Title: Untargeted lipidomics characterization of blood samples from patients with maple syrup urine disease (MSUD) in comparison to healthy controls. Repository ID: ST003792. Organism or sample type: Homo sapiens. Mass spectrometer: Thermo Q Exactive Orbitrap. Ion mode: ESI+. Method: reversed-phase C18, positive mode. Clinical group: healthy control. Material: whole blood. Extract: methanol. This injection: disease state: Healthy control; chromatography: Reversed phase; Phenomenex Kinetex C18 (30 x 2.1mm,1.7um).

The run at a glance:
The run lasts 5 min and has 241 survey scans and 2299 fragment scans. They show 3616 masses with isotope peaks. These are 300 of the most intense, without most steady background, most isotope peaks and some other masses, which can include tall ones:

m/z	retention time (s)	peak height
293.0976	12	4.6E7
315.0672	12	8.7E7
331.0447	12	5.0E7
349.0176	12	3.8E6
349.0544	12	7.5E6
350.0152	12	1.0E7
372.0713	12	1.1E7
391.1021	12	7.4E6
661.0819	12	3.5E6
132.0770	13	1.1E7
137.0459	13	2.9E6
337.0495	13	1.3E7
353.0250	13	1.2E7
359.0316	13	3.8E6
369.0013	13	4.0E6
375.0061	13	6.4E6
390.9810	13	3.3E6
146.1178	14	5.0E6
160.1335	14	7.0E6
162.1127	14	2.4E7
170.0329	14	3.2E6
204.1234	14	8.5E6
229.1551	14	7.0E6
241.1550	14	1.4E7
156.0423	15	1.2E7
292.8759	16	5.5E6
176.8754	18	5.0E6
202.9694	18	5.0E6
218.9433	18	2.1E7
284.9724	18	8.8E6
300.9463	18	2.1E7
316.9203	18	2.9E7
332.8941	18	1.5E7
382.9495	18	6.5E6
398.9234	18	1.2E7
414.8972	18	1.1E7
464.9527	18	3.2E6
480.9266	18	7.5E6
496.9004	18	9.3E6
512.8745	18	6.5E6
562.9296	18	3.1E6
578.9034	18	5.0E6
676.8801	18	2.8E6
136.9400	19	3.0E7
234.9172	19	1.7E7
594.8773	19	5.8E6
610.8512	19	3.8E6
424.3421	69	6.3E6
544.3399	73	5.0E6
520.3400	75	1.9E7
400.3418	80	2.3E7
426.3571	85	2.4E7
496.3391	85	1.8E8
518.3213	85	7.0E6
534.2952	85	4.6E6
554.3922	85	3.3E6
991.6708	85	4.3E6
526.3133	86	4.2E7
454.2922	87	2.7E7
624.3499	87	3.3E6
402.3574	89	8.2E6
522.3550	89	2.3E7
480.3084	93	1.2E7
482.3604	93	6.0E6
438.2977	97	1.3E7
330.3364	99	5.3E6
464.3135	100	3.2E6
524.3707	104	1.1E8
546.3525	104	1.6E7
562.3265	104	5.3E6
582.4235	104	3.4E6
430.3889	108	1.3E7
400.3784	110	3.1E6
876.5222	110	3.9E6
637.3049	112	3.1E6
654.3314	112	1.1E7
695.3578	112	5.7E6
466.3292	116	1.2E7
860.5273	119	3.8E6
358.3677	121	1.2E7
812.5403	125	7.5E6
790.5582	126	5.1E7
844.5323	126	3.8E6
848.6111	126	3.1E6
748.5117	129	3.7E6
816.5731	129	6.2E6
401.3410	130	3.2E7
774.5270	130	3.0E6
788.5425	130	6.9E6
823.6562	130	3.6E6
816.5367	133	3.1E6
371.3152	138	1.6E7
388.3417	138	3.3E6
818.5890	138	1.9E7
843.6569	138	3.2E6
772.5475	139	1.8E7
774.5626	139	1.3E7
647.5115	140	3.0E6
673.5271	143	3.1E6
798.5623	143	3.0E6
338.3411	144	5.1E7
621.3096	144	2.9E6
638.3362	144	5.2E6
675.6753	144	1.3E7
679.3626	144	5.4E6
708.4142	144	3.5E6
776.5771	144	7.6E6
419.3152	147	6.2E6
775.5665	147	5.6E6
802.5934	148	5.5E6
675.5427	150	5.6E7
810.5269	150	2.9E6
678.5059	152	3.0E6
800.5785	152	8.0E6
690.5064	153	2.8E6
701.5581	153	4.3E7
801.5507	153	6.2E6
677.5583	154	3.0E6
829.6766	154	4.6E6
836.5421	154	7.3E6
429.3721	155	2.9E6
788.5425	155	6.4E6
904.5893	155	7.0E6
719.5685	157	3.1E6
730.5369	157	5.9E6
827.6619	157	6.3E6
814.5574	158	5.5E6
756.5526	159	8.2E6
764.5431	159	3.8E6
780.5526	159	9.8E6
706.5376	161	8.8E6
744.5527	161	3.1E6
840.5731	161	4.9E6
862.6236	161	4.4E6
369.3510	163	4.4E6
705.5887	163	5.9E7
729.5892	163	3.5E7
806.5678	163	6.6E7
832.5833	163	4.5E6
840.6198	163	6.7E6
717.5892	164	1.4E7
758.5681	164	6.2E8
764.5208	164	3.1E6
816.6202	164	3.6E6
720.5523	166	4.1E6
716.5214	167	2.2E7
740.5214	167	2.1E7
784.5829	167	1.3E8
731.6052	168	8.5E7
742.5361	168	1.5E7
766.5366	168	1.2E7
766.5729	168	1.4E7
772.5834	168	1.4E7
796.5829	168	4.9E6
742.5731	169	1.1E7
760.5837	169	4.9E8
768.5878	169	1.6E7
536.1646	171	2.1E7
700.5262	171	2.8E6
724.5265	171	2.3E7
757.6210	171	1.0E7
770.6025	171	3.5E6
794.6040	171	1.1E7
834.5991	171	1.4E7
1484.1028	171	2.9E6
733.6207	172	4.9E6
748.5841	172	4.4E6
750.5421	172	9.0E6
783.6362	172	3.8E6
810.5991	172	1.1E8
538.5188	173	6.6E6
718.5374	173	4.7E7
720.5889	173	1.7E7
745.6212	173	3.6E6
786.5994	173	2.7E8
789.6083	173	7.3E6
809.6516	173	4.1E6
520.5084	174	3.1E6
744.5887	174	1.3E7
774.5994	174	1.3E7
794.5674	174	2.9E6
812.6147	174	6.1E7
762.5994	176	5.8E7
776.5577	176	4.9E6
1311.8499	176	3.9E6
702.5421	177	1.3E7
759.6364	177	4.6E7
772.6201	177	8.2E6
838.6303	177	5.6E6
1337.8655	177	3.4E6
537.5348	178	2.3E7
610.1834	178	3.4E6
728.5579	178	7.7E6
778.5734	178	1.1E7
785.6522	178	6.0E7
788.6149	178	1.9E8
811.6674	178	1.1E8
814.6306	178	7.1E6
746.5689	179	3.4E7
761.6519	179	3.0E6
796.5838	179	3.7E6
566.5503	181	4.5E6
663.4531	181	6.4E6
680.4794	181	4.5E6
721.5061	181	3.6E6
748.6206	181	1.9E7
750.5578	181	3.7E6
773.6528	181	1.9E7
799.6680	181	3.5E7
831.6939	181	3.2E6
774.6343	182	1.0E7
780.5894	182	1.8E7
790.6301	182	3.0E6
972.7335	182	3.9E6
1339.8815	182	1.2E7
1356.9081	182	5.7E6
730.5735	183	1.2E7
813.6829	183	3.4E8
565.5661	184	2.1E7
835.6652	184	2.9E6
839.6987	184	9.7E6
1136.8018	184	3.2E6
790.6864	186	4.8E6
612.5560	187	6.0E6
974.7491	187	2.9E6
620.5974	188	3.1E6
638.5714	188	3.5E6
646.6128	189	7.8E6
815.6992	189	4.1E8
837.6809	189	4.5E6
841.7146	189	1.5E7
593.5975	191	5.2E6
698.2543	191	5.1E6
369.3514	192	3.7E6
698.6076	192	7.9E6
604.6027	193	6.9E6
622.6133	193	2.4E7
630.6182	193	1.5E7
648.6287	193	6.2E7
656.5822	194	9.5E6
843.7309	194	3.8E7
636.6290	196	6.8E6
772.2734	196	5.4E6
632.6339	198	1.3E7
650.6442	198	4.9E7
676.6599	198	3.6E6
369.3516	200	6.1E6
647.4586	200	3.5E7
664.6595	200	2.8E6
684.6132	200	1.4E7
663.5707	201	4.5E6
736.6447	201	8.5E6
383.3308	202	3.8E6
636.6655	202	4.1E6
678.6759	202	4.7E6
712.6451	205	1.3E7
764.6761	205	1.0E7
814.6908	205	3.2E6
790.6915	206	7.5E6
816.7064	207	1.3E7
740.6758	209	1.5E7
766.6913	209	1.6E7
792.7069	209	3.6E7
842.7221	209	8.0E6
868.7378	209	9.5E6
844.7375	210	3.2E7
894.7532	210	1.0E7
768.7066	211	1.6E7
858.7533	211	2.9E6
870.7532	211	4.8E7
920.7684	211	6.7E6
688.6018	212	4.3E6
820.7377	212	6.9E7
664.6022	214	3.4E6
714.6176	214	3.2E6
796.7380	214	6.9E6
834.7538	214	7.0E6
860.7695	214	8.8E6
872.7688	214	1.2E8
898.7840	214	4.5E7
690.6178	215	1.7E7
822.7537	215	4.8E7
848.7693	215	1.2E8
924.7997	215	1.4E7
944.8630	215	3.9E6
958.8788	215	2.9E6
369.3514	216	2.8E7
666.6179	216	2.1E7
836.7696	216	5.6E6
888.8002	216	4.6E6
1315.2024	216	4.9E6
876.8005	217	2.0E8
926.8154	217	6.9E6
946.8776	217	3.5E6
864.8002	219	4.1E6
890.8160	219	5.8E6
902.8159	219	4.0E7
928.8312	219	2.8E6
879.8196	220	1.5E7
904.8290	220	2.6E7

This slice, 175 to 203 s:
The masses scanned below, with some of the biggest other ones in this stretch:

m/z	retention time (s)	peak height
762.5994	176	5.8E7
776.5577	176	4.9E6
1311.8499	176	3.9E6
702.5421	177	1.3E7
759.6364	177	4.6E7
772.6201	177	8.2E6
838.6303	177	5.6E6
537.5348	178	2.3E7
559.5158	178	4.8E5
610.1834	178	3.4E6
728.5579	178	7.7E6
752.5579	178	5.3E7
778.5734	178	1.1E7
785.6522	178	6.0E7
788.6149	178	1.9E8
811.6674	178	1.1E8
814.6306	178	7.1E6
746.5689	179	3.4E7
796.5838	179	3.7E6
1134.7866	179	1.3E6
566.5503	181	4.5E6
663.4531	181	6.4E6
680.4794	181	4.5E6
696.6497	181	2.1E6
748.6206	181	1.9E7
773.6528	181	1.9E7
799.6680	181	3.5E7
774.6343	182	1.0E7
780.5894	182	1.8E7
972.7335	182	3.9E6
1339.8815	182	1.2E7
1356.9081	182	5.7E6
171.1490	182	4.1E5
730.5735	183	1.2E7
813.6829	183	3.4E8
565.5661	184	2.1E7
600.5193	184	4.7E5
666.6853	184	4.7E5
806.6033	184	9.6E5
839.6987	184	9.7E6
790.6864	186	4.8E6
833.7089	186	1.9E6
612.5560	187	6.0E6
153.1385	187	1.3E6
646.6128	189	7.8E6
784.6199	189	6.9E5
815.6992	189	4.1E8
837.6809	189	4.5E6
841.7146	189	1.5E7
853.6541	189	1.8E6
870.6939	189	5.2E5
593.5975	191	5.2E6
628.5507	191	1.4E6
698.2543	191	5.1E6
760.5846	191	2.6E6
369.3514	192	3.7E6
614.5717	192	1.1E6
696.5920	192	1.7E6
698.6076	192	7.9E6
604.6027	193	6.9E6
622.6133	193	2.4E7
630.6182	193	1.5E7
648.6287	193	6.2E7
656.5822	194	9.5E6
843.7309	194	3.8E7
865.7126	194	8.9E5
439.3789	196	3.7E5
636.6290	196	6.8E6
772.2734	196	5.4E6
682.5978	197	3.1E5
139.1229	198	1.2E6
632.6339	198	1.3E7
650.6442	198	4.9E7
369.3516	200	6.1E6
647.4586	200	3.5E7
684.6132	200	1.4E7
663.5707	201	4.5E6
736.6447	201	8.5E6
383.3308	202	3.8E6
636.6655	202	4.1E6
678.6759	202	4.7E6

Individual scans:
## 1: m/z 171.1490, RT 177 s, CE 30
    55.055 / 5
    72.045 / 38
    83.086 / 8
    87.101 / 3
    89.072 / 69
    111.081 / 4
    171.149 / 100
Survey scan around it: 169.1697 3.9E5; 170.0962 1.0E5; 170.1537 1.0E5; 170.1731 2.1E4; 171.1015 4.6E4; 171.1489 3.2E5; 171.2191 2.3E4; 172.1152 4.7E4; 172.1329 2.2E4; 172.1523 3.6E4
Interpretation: Ion C9H19N2O+, likely [M+H]+ of C9H18N2O; structure open. (p = 0.90).
Peak assignments: m/z 55.055 C4H7+ | m/z 72.045 C3H6NO+ (loss of C6H13N) | m/z 83.086 C6H11+ (loss of C3H8N2O) | m/z 89.072 C3H9N2O+ (loss of C6H10) | m/z 111.081 C7H11O+ (loss of C2H8N2) | m/z 171.149 precursor
Possible structures for C9H18N2O [M+H]+ (probability): 3-Cyclohexyl-1,1-dimethylurea, CN(C)C(=O)NC1CCCCC1 28% | something else 72%

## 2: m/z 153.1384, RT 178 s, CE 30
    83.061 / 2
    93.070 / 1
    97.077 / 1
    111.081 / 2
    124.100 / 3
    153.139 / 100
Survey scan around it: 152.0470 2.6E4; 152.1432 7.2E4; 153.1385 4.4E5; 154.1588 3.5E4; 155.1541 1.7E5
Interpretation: Composition C9H17N2+; not identified further. (p = 0.97).
Peak assignments: m/z 83.061 C4H7N2+ (loss of C5H10) | m/z 93.070 C7H9+ (loss of C2H8N2) | m/z 97.077 C5H9N2+ (loss of C4H8) | m/z 153.139 precursor

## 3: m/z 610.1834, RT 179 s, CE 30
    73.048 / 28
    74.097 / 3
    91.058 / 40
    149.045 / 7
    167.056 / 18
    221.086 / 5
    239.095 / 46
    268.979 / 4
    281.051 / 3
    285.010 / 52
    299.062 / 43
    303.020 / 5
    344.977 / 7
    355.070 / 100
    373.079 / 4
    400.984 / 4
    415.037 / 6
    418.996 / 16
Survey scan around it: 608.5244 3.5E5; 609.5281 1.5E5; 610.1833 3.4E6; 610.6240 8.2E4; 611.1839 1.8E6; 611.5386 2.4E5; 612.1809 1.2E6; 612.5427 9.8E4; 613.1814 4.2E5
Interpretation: Likely siloxane background ion. (p = 0.95)

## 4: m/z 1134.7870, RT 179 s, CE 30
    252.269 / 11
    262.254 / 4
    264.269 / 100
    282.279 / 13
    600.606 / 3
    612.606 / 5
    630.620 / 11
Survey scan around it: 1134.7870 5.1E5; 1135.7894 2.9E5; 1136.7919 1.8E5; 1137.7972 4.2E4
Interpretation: Ion C60H112NO18+, likely [M+H]+ of C60H111NO18; structure open. (p = 0.95). Class: Sphingolipids.
Peak assignments: m/z 262.254 C18H32N+ | m/z 264.269 C18H34N+ | m/z 282.279 C18H36NO+ | m/z 630.620 C42H80NO2+

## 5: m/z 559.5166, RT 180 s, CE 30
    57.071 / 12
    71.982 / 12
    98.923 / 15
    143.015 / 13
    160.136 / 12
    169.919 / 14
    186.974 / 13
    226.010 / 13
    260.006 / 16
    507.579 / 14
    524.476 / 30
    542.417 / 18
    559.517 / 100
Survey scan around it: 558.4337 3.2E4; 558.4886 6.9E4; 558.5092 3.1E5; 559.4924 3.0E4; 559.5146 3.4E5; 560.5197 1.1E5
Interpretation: Composition C34H68N2NaO2+; not identified further. Another ion of the same compound would help confirm this.

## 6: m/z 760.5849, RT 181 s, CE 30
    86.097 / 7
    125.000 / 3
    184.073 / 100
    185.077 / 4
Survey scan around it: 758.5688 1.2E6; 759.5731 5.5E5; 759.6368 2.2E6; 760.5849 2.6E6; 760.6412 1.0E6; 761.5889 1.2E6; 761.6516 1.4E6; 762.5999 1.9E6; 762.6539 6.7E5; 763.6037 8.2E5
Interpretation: PC 34:1, C42H82NO8P, [M+H]+; phosphatidylcholine by its class-specific fragments.
Peak assignments: m/z 86.097 C5H12N+ | m/z 184.073 C5H15NO4P+

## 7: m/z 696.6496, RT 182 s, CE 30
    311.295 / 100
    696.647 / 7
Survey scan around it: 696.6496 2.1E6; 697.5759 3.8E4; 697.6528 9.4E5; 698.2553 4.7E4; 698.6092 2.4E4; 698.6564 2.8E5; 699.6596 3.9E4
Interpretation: Composition C43H86NO5+; not identified further.

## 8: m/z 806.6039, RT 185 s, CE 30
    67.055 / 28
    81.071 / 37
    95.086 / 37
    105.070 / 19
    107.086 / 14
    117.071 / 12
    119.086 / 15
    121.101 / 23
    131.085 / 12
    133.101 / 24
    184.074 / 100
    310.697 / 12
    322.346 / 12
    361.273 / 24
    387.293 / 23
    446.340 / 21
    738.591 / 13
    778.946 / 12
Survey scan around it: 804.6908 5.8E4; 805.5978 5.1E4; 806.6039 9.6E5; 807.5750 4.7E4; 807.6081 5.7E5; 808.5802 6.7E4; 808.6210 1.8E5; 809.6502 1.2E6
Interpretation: Best ion formula, uncertain: C47H85NO7P+. (p = 0.89).
Peak assignments: m/z 67.055 C5H7+ | m/z 81.071 C6H9+ | m/z 95.086 C7H11+ | m/z 105.070 C8H9+ | m/z 107.086 C8H11+ | m/z 117.071 C9H9+ | m/z 119.086 C9H11+ | m/z 121.101 C9H13+ | m/z 131.085 C10H11+ | m/z 133.101 C10H13+ | m/z 184.074 C5H15NO4P+ | m/z 387.293 C25H39O3+ | m/z 446.340 C24H49NO4P+

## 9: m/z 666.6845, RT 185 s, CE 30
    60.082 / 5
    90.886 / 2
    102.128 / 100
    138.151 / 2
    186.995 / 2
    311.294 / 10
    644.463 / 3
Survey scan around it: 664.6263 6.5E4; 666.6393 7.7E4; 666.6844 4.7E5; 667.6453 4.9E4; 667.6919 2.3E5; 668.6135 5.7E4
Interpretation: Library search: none. Tentative formulas, best first: C42H88N3O2+, score 0.14. Fragments with one fitting formula: 102.128 C6H16N+, 60.082 C3H10N+.

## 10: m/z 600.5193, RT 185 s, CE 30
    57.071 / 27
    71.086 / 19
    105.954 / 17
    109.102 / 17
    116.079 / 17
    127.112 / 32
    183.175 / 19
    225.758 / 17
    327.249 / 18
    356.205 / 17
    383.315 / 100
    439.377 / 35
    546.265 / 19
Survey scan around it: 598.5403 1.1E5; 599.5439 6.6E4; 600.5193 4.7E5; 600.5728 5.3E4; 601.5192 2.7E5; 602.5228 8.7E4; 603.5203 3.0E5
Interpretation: Composition C35H70NO6+; not identified further.

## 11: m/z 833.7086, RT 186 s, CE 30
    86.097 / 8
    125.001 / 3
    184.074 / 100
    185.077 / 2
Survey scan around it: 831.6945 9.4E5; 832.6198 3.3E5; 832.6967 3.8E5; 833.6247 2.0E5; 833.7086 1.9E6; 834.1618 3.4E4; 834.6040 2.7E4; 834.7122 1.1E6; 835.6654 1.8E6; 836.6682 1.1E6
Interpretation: Ion C47H98N2O7P+, likely [M+H]+ of C47H97N2O7P; structure open. (p = 0.89).
Peak assignments: m/z 86.097 C5H12N+ | m/z 184.074 C5H15NO4P+

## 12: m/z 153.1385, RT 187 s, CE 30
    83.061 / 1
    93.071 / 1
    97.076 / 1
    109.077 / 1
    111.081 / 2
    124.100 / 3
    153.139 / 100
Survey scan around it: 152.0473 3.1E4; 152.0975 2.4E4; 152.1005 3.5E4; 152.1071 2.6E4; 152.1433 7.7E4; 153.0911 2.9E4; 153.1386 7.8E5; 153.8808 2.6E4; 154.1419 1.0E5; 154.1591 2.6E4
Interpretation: Composition C9H17N2+; not identified further. (p = 0.97).
Peak assignments: m/z 83.061 C4H7N2+ (loss of C5H10) | m/z 93.071 C7H9+ (loss of C2H8N2) | m/z 97.076 C5H9N2+ (loss of C4H8) | m/z 109.077 C6H9N2+ (loss of C3H8) | m/z 153.139 precursor

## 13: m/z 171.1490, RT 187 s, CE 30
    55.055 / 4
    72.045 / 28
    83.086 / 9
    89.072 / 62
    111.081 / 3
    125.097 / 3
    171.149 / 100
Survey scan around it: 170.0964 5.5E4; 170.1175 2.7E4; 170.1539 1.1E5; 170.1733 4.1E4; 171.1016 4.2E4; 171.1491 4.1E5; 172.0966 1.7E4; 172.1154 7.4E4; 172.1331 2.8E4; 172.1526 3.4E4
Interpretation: Ion C9H19N2O+, likely [M+H]+ of C9H18N2O; structure open. (p = 0.90).
Peak assignments: m/z 55.055 C4H7+ | m/z 72.045 C3H6NO+ (loss of C6H13N) | m/z 83.086 C6H11+ (loss of C3H8N2O) | m/z 89.072 C3H9N2O+ (loss of C6H10) | m/z 111.081 C7H11O+ (loss of C2H8N2) | m/z 125.097 C8H13O+ (loss of CH6N2) | m/z 171.149 precursor
Possible structures for C9H18N2O [M+H]+ (probability): 3-Cyclohexyl-1,1-dimethylurea, CN(C)C(=O)NC1CCCCC1 28% | something else 72%

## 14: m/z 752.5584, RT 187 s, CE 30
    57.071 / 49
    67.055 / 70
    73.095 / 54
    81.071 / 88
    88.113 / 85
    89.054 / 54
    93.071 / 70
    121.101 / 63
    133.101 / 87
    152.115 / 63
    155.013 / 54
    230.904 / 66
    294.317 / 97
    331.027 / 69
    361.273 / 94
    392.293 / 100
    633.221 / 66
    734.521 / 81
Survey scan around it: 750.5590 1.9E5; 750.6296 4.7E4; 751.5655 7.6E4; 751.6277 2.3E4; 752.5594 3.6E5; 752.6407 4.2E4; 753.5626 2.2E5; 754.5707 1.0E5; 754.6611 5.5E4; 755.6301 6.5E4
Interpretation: Composition C43H79NO7P+; not identified further. (p = 0.98).
Peak assignments: m/z 57.071 C4H9+ | m/z 67.055 C5H7+ | m/z 81.071 C6H9+ | m/z 88.113 C5H14N+ | m/z 93.071 C7H9+ | m/z 121.101 C9H13+ | m/z 133.101 C10H13+ | m/z 294.317 C20H40N+ | m/z 392.293 C20H43NO4P+

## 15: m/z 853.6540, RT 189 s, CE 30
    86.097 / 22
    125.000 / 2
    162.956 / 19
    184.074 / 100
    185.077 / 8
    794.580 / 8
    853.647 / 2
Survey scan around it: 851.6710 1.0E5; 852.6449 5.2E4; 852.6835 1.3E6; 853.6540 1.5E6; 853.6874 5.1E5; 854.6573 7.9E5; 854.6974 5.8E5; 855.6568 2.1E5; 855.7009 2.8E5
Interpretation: Probably SM 42:1;O2, C47H95N2O6P, as [M+K]+. Another ion of the same compound would help confirm this. (p = 0.88).
Peak assignments: m/z 86.097 C5H12N+

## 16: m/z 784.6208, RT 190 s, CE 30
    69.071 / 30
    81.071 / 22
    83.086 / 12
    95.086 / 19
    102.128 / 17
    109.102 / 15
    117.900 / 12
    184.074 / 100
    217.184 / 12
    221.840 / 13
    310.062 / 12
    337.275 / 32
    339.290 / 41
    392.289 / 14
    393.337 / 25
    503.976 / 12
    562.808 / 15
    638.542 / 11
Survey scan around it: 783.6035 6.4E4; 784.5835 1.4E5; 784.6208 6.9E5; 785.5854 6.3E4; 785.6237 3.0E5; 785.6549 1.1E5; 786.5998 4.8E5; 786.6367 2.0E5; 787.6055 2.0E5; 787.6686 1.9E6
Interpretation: Best ion formula, uncertain: C45H87NO7P+. (p = 0.71).
Peak assignments: m/z 69.071 C5H9+ | m/z 81.071 C6H9+ | m/z 83.086 C6H11+ | m/z 95.086 C7H11+ | m/z 102.128 C6H16N+ | m/z 109.102 C8H13+ | m/z 184.074 C5H15NO4P+ | m/z 217.184 C15H23N+• | m/z 337.275 C21H37O3+ | m/z 339.290 C21H39O3+ | m/z 393.337 C25H45O3+

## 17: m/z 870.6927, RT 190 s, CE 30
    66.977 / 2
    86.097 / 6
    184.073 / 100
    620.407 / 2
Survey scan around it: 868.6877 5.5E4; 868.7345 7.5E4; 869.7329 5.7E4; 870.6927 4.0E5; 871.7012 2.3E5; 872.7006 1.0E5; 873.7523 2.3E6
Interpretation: Ion C50H97NO8P+, likely [M+H]+ of C50H96NO8P; structure open. (p = 0.89). Class: Glycerophospholipids.
Peak assignments: m/z 86.097 C5H12N+ | m/z 184.073 C5H15NO4P+

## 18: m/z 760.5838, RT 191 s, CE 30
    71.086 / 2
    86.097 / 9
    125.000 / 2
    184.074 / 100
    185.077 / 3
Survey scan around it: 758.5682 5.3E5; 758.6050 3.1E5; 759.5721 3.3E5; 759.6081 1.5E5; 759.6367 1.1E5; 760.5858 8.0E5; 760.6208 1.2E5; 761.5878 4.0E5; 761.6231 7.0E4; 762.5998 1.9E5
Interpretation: [M+H]+ of PC 34:1, C42H82NO8P (rule-based lipid annotation).
Peak assignments: m/z 86.097 C5H12N+ | m/z 184.074 C5H15NO4P+

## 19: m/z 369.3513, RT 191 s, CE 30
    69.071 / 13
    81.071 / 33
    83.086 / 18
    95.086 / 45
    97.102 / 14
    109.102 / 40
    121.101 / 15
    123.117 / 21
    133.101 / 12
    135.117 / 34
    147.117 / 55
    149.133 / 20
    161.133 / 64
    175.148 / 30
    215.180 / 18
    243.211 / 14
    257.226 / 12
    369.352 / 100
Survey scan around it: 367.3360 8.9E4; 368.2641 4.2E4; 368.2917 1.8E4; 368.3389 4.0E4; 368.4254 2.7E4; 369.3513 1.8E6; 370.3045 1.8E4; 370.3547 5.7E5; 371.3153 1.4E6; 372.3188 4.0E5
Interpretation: Composition C27H45+; not identified further. (p = 1.00).
Peak assignments: m/z 69.071 C5H9+ | m/z 81.071 C6H9+ | m/z 83.086 C6H11+ | m/z 95.086 C7H11+ | m/z 97.102 C7H13+ | m/z 109.102 C8H13+ | m/z 121.101 C9H13+ | m/z 123.117 C9H15+ | m/z 133.101 C10H13+ | m/z 135.117 C10H15+ | m/z 147.117 C11H15+ | m/z 149.133 C11H17+ | m/z 161.133 C12H17+ | m/z 175.148 C13H19+ | m/z 215.180 C16H23+ | m/z 243.211 C18H27+ | m/z 369.352 precursor

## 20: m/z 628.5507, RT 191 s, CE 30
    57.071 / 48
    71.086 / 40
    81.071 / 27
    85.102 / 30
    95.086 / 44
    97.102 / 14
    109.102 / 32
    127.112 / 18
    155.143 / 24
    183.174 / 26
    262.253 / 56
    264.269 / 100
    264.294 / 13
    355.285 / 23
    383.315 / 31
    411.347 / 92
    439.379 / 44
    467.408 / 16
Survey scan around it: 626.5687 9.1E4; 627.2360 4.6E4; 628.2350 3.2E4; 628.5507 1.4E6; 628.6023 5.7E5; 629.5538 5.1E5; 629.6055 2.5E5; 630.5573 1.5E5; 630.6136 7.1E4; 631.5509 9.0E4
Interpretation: Composition C37H74NO6+; not identified further. (p = 0.99). Class: Glycerolipids.
Peak assignments: m/z 57.071 C4H9+ | m/z 71.086 C5H11+ | m/z 81.071 C6H9+ | m/z 85.102 C6H13+ | m/z 95.086 C7H11+ | m/z 97.102 C7H13+ | m/z 109.102 C8H13+ | m/z 127.112 C8H15O+ | m/z 155.143 C10H19O+ | m/z 183.174 C12H23O+ | m/z 262.253 C18H32N+ | m/z 355.285 C21H39O4+ | m/z 411.347 C25H47O4+ | m/z 439.379 C27H51O4+

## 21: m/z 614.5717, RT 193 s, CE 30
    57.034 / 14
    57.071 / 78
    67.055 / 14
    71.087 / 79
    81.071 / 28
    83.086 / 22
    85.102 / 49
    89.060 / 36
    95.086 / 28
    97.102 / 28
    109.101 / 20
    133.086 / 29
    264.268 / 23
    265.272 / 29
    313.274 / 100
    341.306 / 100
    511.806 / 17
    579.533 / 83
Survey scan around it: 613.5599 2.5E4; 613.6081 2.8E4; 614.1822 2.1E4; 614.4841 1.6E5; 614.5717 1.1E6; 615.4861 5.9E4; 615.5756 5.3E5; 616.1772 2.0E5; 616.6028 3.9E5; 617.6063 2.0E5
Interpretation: Best ion formula, uncertain: C37H76NO5+.
Peak assignments: m/z 57.034 C3H5O+ | m/z 57.071 C4H9+ | m/z 67.055 C5H7+ | m/z 71.087 C5H11+ | m/z 81.071 C6H9+ | m/z 83.086 C6H11+ | m/z 85.102 C6H13+ | m/z 95.086 C7H11+ | m/z 97.102 C7H13+ | m/z 109.101 C8H13+ | m/z 313.274 C19H37O3+ | m/z 341.306 C21H41O3+

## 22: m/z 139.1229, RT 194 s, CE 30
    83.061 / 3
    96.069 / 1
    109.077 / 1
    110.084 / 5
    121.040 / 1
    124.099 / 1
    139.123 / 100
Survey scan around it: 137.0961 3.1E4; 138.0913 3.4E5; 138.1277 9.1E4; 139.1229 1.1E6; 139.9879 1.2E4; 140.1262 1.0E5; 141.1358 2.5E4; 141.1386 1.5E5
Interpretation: Ion C8H15N2+, likely [M+H]+ of C8H14N2; structure open. (p = 0.80).
Peak assignments: m/z 83.061 C4H7N2+ (loss of C4H8) | m/z 109.077 C6H9N2+ (loss of C2H6) | m/z 139.123 precursor

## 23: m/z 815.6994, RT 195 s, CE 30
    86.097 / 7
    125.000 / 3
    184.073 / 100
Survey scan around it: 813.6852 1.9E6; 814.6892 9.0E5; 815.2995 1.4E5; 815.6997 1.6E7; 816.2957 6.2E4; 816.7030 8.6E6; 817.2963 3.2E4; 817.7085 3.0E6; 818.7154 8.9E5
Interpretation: Comes out with scan 15, and the two masses fit one molecule, C47H95N2O6P, as [M+K]+ there and [M+H]+ here. Fragments are those of a sphingomyelin. Mass fits SM 42:1;O2, C47H95N2O6P, as [M+H]+.
Peak assignments: m/z 86.097 C5H12N+ | m/z 184.073 C5H15NO4P+

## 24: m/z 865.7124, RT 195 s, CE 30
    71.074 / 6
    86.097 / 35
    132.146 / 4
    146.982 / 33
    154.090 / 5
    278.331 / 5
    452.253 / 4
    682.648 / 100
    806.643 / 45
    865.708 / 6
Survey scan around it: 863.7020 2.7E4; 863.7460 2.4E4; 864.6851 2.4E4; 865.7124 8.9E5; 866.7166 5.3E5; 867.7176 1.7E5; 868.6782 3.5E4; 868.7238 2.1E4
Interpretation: Tentatively the lipid SM 44:1;O2 (C49H99N2O6P, [M+Na]+). (p = 0.59).
Peak assignments: m/z 86.097 C5H12N+ | m/z 146.982 C2H5NaO4P+ | m/z 806.643 C46H90NNaO6P+ (loss of C3H9N) | m/z 865.708 precursor

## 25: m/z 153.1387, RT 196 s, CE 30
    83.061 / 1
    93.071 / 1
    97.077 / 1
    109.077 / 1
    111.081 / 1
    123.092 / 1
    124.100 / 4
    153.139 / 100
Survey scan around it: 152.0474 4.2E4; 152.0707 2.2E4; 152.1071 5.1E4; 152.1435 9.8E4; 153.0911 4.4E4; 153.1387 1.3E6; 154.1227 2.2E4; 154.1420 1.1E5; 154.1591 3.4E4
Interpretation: Composition C9H17N2+; not identified further. (p = 0.97).
Peak assignments: m/z 83.061 C4H7N2+ (loss of C5H10) | m/z 93.071 C7H9+ (loss of C2H8N2) | m/z 97.077 C5H9N2+ (loss of C4H8) | m/z 109.077 C6H9N2+ (loss of C3H8) | m/z 123.092 C7H11N2+ (loss of C2H6) | m/z 153.139 precursor

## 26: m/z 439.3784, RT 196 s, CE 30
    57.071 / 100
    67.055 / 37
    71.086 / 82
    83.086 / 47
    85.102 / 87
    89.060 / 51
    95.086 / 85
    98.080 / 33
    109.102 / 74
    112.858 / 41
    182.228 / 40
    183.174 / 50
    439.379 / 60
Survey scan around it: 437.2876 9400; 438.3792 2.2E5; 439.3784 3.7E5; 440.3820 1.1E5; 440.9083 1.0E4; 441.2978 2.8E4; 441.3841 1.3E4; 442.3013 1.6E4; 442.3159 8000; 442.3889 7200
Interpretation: Ion C27H51O4+, likely [M+H-H2O]+ of C27H52O5; structure open. (p = 0.89).
Peak assignments: m/z 57.071 C4H9+ | m/z 67.055 C5H7+ | m/z 71.086 C5H11+ | m/z 83.086 C6H11+ | m/z 85.102 C6H13+ | m/z 95.086 C7H11+ | m/z 109.102 C8H13+ | m/z 439.379 precursor

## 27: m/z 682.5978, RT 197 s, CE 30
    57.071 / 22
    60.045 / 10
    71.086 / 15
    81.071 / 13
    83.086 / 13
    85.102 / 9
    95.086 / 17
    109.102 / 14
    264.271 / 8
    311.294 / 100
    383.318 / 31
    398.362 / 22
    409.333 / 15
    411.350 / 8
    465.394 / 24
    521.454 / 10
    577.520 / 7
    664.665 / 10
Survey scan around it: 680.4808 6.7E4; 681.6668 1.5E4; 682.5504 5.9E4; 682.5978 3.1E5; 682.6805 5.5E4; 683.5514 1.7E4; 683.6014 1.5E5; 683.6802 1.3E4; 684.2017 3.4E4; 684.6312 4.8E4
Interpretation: Best ion formula, uncertain: C41H80NO6+.

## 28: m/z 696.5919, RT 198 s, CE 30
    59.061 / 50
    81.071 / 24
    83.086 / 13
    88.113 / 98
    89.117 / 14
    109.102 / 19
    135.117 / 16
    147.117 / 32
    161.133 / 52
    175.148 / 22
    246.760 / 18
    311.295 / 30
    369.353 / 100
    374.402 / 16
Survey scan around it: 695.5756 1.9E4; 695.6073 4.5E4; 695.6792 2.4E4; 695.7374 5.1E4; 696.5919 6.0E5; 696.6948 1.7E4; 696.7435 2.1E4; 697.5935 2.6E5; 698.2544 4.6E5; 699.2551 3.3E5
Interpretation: Best ion formula, uncertain: C45H78NO4+. (p = 0.76).
Peak assignments: m/z 81.071 C6H9+ | m/z 83.086 C6H11+ | m/z 109.102 C8H13+ | m/z 135.117 C10H15+ | m/z 161.133 C12H17+ | m/z 311.295 C20H39O2+ | m/z 369.353 C27H45+

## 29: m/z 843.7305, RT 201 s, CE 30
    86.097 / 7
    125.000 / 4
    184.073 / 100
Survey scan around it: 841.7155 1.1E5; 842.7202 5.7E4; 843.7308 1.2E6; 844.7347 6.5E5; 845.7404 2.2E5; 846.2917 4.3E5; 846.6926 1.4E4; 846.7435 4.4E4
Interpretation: Elutes with scan 24, and together they fit one molecule, C49H99N2O6P, as [M+Na]+ there and [M+H]+ here. The ion is then C49H100N2O6P+.
Peak assignments: m/z 86.097 C5H12N+ | m/z 125.000 C2H6O4P+ | m/z 184.073 C5H15NO4P+

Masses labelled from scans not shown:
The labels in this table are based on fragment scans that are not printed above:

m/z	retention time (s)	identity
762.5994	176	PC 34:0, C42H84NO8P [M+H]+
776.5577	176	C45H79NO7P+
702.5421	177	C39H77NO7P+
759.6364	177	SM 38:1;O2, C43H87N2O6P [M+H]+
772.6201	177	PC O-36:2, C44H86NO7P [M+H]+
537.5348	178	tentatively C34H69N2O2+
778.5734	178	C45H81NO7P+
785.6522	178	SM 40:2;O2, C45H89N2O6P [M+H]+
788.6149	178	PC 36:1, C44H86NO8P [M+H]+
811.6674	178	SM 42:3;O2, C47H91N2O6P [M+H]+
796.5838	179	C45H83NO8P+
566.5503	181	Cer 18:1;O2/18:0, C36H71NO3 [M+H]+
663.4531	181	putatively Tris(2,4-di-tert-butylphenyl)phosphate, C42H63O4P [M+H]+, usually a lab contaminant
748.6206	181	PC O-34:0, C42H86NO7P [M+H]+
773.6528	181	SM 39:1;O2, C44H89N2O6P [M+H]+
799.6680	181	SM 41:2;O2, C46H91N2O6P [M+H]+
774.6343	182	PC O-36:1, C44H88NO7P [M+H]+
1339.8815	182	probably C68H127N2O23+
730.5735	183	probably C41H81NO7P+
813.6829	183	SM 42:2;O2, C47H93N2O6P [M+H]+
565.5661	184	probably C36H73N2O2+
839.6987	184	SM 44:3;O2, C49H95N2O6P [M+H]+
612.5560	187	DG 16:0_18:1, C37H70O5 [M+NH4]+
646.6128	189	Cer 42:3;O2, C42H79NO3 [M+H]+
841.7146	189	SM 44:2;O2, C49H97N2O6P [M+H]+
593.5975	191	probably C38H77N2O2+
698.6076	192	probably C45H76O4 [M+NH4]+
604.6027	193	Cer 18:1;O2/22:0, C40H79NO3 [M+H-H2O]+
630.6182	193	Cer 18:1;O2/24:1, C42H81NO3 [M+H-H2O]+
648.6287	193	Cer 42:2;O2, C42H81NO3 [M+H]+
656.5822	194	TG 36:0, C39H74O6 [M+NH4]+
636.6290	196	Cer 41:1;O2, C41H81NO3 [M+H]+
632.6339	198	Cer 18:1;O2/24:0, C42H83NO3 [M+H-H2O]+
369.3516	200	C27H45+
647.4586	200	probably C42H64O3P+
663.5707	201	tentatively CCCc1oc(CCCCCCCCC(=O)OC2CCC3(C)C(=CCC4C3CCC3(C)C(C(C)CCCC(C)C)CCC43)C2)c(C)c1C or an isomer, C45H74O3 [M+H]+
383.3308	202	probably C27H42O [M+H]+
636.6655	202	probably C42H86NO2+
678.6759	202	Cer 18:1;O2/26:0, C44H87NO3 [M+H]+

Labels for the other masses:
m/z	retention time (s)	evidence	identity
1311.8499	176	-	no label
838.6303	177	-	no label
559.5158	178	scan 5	probably C34H68N2NaO2+
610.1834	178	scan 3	probably a siloxane background ion
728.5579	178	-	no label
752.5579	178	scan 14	C43H79NO7P+
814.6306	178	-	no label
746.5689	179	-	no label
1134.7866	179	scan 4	probably C60H111NO18 [M+H]+
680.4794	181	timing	probably [M+NH4]+ of the molecule that gives 663.4531 (putatively Tris(2,4-di-tert-butylphenyl)phosphate), usually a lab contaminant
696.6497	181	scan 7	probably C43H86NO5+
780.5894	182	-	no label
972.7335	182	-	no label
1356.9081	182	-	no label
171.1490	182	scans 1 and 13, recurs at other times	probably C9H18N2O [M+H]+ (perhaps background, or a peak's tail)
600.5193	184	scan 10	probably C35H70NO6+
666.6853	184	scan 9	no label
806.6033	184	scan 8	tentatively C47H85NO7P+
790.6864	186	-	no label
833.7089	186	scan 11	probably C47H97N2O7P [M+H]+
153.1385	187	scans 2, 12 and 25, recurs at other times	C9H17N2+ (perhaps background, or a peak's tail)
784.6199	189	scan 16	tentatively C45H87NO7P+
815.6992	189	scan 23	SM 42:1;O2, C47H95N2O6P [M+H]+
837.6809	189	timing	probably [M+Na]+ of the molecule that gives 815.6992 (SM 42:1;O2)
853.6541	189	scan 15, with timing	probably [M+K]+ of the molecule that gives 815.6992 (SM 42:1;O2)
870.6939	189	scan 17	probably C50H96NO8P [M+H]+
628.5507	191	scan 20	C37H74NO6+
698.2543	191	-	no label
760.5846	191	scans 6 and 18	PC 34:1, C42H82NO8P [M+H]+
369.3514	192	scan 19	C27H45+
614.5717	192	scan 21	tentatively C37H76NO5+
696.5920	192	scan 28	tentatively C45H78NO4+
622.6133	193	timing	probably [M+H]+ of the molecule that gives 604.6027 (Cer 18:1;O2/22:0)
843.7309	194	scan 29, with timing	probably [M+H]+ of the molecule that gives 865.7126 (tentatively SM 44:1;O2)
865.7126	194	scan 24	tentatively SM 44:1;O2, C49H99N2O6P [M+Na]+
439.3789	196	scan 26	probably C27H52O5 [M+H-H2O]+
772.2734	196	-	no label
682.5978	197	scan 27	tentatively C41H80NO6+
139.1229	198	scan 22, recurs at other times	probably C8H14N2 [M+H]+ (perhaps background, or a peak's tail)
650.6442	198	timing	probably [M+H]+ of the molecule that gives 632.6339 (Cer 18:1;O2/24:0)
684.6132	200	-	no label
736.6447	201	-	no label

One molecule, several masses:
- At 181 s, 2 masses probably come from one molecule, putatively Tris(2,4-di-tert-butylphenyl)phosphate (C42H63O4P), usually a lab contaminant: 663.4531 [M+H]+ and 680.4794 [M+NH4]+.
- At 189 s, 3 masses probably come from one molecule, SM 42:1;O2 (C47H95N2O6P): 815.6992 [M+H]+, 837.6809 [M+Na]+ and 853.6541 [M+K]+.
- At 193 s, 2 masses probably come from one molecule, Cer 18:1;O2/22:0 (C40H79NO3): 604.6027 [M+H-H2O]+ and 622.6133 [M+H]+.
- At 194 s, 2 masses probably come from one molecule, tentatively SM 44:1;O2 (C49H99N2O6P): 865.7126 [M+Na]+ and 843.7309 [M+H]+.
- At 198 s, 2 masses probably come from one molecule, Cer 18:1;O2/24:0 (C42H83NO3): 632.6339 [M+H-H2O]+ and 650.6442 [M+H]+.